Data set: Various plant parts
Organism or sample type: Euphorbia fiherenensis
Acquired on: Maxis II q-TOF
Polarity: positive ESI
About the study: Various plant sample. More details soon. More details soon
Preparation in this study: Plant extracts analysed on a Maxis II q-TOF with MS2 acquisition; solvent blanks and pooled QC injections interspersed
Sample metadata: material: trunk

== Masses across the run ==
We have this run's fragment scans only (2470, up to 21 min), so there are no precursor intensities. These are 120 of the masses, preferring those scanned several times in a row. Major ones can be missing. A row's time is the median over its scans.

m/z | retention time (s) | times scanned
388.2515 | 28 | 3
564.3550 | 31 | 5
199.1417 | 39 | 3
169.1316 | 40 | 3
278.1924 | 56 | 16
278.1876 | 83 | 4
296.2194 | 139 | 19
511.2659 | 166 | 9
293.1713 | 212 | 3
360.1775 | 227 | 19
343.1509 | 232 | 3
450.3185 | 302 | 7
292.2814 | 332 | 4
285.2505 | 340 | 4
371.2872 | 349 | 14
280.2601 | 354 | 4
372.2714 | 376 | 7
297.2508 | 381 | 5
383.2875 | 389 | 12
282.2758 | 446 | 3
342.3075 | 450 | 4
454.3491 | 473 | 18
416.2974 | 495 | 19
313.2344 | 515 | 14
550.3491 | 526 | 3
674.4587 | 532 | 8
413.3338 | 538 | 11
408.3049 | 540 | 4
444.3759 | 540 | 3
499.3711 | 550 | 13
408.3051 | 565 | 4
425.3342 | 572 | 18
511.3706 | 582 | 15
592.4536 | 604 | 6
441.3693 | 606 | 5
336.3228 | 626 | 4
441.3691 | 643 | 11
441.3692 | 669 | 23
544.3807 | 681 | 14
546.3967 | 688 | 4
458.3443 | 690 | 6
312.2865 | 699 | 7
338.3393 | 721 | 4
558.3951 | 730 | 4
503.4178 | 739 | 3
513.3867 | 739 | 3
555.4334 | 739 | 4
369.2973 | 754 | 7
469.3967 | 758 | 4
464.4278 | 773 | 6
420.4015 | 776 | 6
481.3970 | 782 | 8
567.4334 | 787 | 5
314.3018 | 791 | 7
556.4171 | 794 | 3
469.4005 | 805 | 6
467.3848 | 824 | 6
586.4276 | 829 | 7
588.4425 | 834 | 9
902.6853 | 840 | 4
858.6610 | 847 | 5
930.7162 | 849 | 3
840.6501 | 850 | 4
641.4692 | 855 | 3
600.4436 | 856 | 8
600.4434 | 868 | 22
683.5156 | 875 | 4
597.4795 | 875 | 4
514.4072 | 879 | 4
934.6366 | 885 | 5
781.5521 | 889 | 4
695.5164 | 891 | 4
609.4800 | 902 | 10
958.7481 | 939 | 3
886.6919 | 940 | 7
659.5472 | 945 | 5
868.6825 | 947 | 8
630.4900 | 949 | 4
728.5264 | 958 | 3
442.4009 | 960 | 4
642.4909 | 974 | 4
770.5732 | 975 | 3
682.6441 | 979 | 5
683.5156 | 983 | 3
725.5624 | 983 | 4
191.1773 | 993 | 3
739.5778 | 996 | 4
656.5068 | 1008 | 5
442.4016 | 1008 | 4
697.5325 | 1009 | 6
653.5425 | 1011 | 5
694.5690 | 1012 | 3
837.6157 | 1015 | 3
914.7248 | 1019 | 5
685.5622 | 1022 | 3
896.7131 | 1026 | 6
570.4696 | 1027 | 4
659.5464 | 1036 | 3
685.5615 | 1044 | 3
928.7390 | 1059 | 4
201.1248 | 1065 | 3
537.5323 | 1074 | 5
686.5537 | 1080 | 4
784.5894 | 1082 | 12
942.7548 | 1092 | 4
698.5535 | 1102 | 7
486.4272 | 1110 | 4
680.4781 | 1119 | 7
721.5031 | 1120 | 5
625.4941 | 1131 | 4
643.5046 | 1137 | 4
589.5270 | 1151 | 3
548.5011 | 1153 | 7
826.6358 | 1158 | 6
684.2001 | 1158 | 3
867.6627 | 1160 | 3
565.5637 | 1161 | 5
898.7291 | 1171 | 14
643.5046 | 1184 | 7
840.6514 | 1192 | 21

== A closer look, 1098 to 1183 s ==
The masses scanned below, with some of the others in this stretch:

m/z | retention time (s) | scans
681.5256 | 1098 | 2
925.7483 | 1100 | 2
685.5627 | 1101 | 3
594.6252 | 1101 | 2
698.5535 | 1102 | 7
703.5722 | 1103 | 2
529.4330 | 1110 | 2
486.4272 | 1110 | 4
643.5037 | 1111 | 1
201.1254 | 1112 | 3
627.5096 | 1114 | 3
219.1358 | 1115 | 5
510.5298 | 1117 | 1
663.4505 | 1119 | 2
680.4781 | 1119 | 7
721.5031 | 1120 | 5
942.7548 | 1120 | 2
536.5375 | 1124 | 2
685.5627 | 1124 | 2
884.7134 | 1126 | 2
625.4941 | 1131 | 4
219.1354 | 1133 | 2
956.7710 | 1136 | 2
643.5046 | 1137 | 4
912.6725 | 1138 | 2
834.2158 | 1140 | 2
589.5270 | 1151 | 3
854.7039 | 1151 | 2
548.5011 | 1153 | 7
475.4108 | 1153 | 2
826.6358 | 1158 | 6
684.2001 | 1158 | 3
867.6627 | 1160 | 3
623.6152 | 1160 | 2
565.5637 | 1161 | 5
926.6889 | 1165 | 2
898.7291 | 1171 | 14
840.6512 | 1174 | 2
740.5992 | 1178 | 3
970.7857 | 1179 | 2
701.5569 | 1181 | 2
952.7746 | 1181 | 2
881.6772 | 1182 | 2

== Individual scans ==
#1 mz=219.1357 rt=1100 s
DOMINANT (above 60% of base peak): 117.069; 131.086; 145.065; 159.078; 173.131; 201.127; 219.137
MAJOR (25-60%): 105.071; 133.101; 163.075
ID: Mass differences fit H2O to 201.127, CH2O2 to 173.131. Tentative formulas, best first: C14H19O2+ 0.79; C12H20NaO2+ 0.10. Assuming C14H19O2+: peaks explained: 201.127 C14H17O+, 173.131 C13H17+, 163.075 C10H11O2+, 145.065 C10H9O+, 133.101 C10H13+, 131.086 C10H11+, 117.069 C9H9+, 105.071 C8H9+.

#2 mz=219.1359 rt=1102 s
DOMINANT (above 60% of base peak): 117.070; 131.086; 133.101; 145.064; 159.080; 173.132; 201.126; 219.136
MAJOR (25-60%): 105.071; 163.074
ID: The ion is best explained as C14H19O2+.
Fragment ions: 219.136 precursor; 201.126 C14H17O+ (H2O lost); 173.132 C13H17+ (CH2O2 lost); 163.074 C10H11O2+ (C4H8 lost); 159.080 C11H11O+ (C3H8O lost); 145.064 C10H9O+ (C4H10O lost); 133.101 C10H13+ (C4H6O2 lost); 131.086 C10H11+ (C4H8O2 lost); 117.070 C9H9+ (C5H10O2 lost); 105.071 C8H9+ (C6H10O2 lost)

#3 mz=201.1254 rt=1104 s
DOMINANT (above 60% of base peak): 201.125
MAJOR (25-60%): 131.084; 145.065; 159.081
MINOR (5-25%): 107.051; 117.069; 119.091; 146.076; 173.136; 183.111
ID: Best ion formula, uncertain: C14H17O+.
Fragment ions: 201.125 precursor; 159.081 C11H11O+ (C3H6 lost); 145.065 C10H9O+ (C4H8 lost); 131.084 C10H11+ (C4H6O lost); 117.069 C9H9+ (C5H8O lost)

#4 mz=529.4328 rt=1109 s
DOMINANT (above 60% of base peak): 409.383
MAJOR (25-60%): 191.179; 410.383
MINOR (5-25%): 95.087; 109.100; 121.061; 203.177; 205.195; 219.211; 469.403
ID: Low-mass fragments fit 95.087 C7H11+. Tentative formulas, best first: C33H57N2O3+ 0.10.

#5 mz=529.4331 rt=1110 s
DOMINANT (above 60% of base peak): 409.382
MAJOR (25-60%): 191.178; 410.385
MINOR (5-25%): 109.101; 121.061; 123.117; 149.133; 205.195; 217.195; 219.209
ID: Low-mass fragments fit 149.133 C11H17+.

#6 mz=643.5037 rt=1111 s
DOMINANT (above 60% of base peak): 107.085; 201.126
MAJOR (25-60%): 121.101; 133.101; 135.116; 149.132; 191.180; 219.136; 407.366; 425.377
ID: Tentative formulas, best first: C39H67N2O5+ 0.11.

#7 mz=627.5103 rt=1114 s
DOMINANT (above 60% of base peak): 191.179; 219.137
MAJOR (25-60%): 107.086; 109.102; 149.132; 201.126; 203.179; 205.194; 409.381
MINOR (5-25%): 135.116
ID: Low-mass fragments fit 109.102 C8H13+, 107.086 C8H11+.

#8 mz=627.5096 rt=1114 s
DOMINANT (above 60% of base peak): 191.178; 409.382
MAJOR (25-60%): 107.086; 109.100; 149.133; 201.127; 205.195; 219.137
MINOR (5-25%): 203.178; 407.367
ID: Low-mass fragments fit 149.133 C11H17+, 107.086 C8H11+.

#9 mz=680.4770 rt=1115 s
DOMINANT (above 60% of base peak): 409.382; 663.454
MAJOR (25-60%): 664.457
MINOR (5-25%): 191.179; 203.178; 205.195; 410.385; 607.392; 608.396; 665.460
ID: Mass differences fit NH3 to 663.454. Tentative formulas, best first: C35H70NO9S+ 0.37.

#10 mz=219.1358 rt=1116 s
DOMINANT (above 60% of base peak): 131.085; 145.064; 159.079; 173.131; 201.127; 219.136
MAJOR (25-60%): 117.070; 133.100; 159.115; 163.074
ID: Best ion formula, uncertain: C14H19O2+. This ion alone may not settle the call.
Fragment ions: 219.136 precursor; 201.127 C14H17O+ (H2O lost); 173.131 C13H17+ (CH2O2 lost); 163.074 C10H11O2+ (C4H8 lost); 159.115 C12H15+ (C2H4O2 lost); 159.079 C11H11O+ (C3H8O lost); 145.064 C10H9O+ (C4H10O lost); 133.100 C10H13+ (C4H6O2 lost); 131.085 C10H11+ (C4H8O2 lost); 117.070 C9H9+ (C5H10O2 lost)

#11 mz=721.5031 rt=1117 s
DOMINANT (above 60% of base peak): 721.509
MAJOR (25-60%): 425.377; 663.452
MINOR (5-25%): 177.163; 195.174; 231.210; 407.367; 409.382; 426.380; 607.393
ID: Tentative formulas, best first: C40H69N2O9+ 0.11.

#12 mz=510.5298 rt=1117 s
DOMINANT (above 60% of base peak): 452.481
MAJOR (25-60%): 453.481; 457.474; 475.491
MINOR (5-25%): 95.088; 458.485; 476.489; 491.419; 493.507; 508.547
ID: Mass differences fit H2O + NH3 to 475.491. Tentative formulas, best first: C33H68NO2+ 0.48.

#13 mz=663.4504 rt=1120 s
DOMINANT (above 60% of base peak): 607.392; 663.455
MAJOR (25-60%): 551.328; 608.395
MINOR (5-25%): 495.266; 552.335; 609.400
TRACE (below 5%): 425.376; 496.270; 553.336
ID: Tris(2,4-di-tert-butylphenyl)phosphate, C42H63O4P, [M+H]+, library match (level 2). SMILES CC(C)(C)c1ccc(OP(=O)(Oc2ccc(C(C)(C)C)cc2C(C)(C)C)Oc2ccc(C(C)(C)C)cc2C(C)(C)C)c(C(C)(C)C)c1.
Fragment ions: 663.455 precursor; 607.392 C38H56O4P+ (C4H8 lost); 551.328 C34H48O4P+ (C8H16 lost); 495.266 C30H40O4P+ (C12H24 lost)

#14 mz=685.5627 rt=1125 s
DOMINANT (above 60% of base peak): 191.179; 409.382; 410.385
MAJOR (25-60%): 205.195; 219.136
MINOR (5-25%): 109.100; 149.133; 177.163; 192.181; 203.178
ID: Low-mass fragments fit 149.133 C11H17+.

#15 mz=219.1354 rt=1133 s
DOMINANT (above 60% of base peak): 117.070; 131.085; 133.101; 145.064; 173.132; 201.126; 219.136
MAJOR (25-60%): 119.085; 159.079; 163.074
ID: Best ion formula, uncertain: C14H19O2+. This scan alone may not settle the call.
Fragment ions: 219.136 precursor; 201.126 C14H17O+ (H2O lost); 173.132 C13H17+ (CH2O2 lost); 163.074 C10H11O2+ (C4H8 lost); 159.079 C11H11O+ (C3H8O lost); 145.064 C10H9O+ (C4H10O lost); 133.101 C10H13+ (C4H6O2 lost); 131.085 C10H11+ (C4H8O2 lost); 119.085 C9H11+ (C5H8O2 lost); 117.070 C9H9+ (C5H10O2 lost)

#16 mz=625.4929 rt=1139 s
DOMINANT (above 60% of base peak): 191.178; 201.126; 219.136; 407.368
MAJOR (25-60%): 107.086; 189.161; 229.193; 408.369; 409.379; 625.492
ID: Low-mass fragments fit 107.086 C8H11+.

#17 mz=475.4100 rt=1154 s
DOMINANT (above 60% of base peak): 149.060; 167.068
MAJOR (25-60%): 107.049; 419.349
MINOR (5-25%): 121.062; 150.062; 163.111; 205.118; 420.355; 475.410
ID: Likely formula C31H54O3 ([M+H]+, ion C31H55O3+). Class: Fatty Acyls.
Ranked candidates for C31H54O3 [M+H]+: octadecyl 3-(3-tert-butyl-4-hydroxyphenyl)propanoate, CCCCCCCCCCCCCCCCCCOC(=O)CCc1ccc(O)c(C(C)(C)C)c1, p=0.59; tetradecyl 3-(3,5-ditert-butyl-4-hydroxyphenyl)propanoate, CCCCCCCCCCCCCCOC(=O)CCc1cc(C(C)(C)C)c(O)c(C(C)(C)C)c1, p=0.04; not listed, p=0.37
Fragment ions: 475.410 precursor; 419.349 C27H47O3+ (C4H8 lost); 163.111 C11H15O+; 149.060 C9H9O2+; 107.049 C7H7O+

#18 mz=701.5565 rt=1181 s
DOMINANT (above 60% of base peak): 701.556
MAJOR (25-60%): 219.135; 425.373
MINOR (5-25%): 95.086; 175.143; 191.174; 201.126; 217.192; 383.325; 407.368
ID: Low-mass fragments fit 95.086 C7H11+.

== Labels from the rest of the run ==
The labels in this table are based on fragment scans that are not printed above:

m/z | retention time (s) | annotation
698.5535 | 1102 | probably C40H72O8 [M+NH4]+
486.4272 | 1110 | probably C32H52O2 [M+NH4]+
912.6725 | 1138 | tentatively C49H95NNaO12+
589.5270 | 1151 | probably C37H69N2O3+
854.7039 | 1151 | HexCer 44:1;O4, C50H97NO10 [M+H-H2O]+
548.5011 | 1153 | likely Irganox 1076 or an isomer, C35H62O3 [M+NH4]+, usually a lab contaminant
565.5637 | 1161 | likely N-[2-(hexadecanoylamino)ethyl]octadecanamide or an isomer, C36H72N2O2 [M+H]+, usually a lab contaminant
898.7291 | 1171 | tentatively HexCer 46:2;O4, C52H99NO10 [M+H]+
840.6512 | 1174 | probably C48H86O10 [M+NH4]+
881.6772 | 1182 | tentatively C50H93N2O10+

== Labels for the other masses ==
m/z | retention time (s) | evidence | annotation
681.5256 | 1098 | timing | probably [M+H]+ of the molecule that gives 698.5535 (C40H72O8)
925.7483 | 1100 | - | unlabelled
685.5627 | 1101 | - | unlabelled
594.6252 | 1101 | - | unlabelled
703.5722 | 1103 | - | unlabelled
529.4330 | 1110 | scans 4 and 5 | unlabelled
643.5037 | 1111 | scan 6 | unlabelled
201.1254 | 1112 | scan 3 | tentatively C14H17O+
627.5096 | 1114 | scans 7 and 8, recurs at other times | unlabelled (perhaps background, or a peak's tail)
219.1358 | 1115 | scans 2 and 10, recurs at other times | C14H19O2+ (perhaps background, or a peak's tail)
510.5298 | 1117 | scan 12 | unlabelled
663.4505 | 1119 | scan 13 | putatively Tris(2,4-di-tert-butylphenyl)phosphate, C42H63O4P [M+H]+, usually a lab contaminant
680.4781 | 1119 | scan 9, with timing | probably [M+NH4]+ of the molecule that gives 663.4505 (putatively Tris(2,4-di-tert-butylphenyl)phosphate), usually a lab contaminant
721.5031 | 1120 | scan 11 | unlabelled
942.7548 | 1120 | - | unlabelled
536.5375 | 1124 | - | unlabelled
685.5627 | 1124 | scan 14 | unlabelled
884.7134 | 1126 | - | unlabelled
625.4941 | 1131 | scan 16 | unlabelled
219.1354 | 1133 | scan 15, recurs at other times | tentatively C14H19O2+ (perhaps background, or a peak's tail)
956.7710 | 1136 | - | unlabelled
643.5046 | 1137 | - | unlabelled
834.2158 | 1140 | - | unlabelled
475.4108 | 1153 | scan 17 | probably C31H54O3 [M+H]+
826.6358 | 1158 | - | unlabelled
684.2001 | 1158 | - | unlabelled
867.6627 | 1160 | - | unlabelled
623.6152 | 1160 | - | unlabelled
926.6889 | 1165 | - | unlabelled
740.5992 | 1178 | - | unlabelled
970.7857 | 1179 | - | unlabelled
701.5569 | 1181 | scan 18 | unlabelled
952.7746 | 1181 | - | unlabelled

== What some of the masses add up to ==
- At 1102 s, 2 masses probably come from one molecule, C40H72O8: 698.5535 [M+NH4]+ and 681.5256 [M+H]+.
- At 1119 s, 2 masses probably come from one molecule, putatively Tris(2,4-di-tert-butylphenyl)phosphate (C42H63O4P), usually a lab contaminant: 663.4505 [M+H]+ and 680.4781 [M+NH4]+.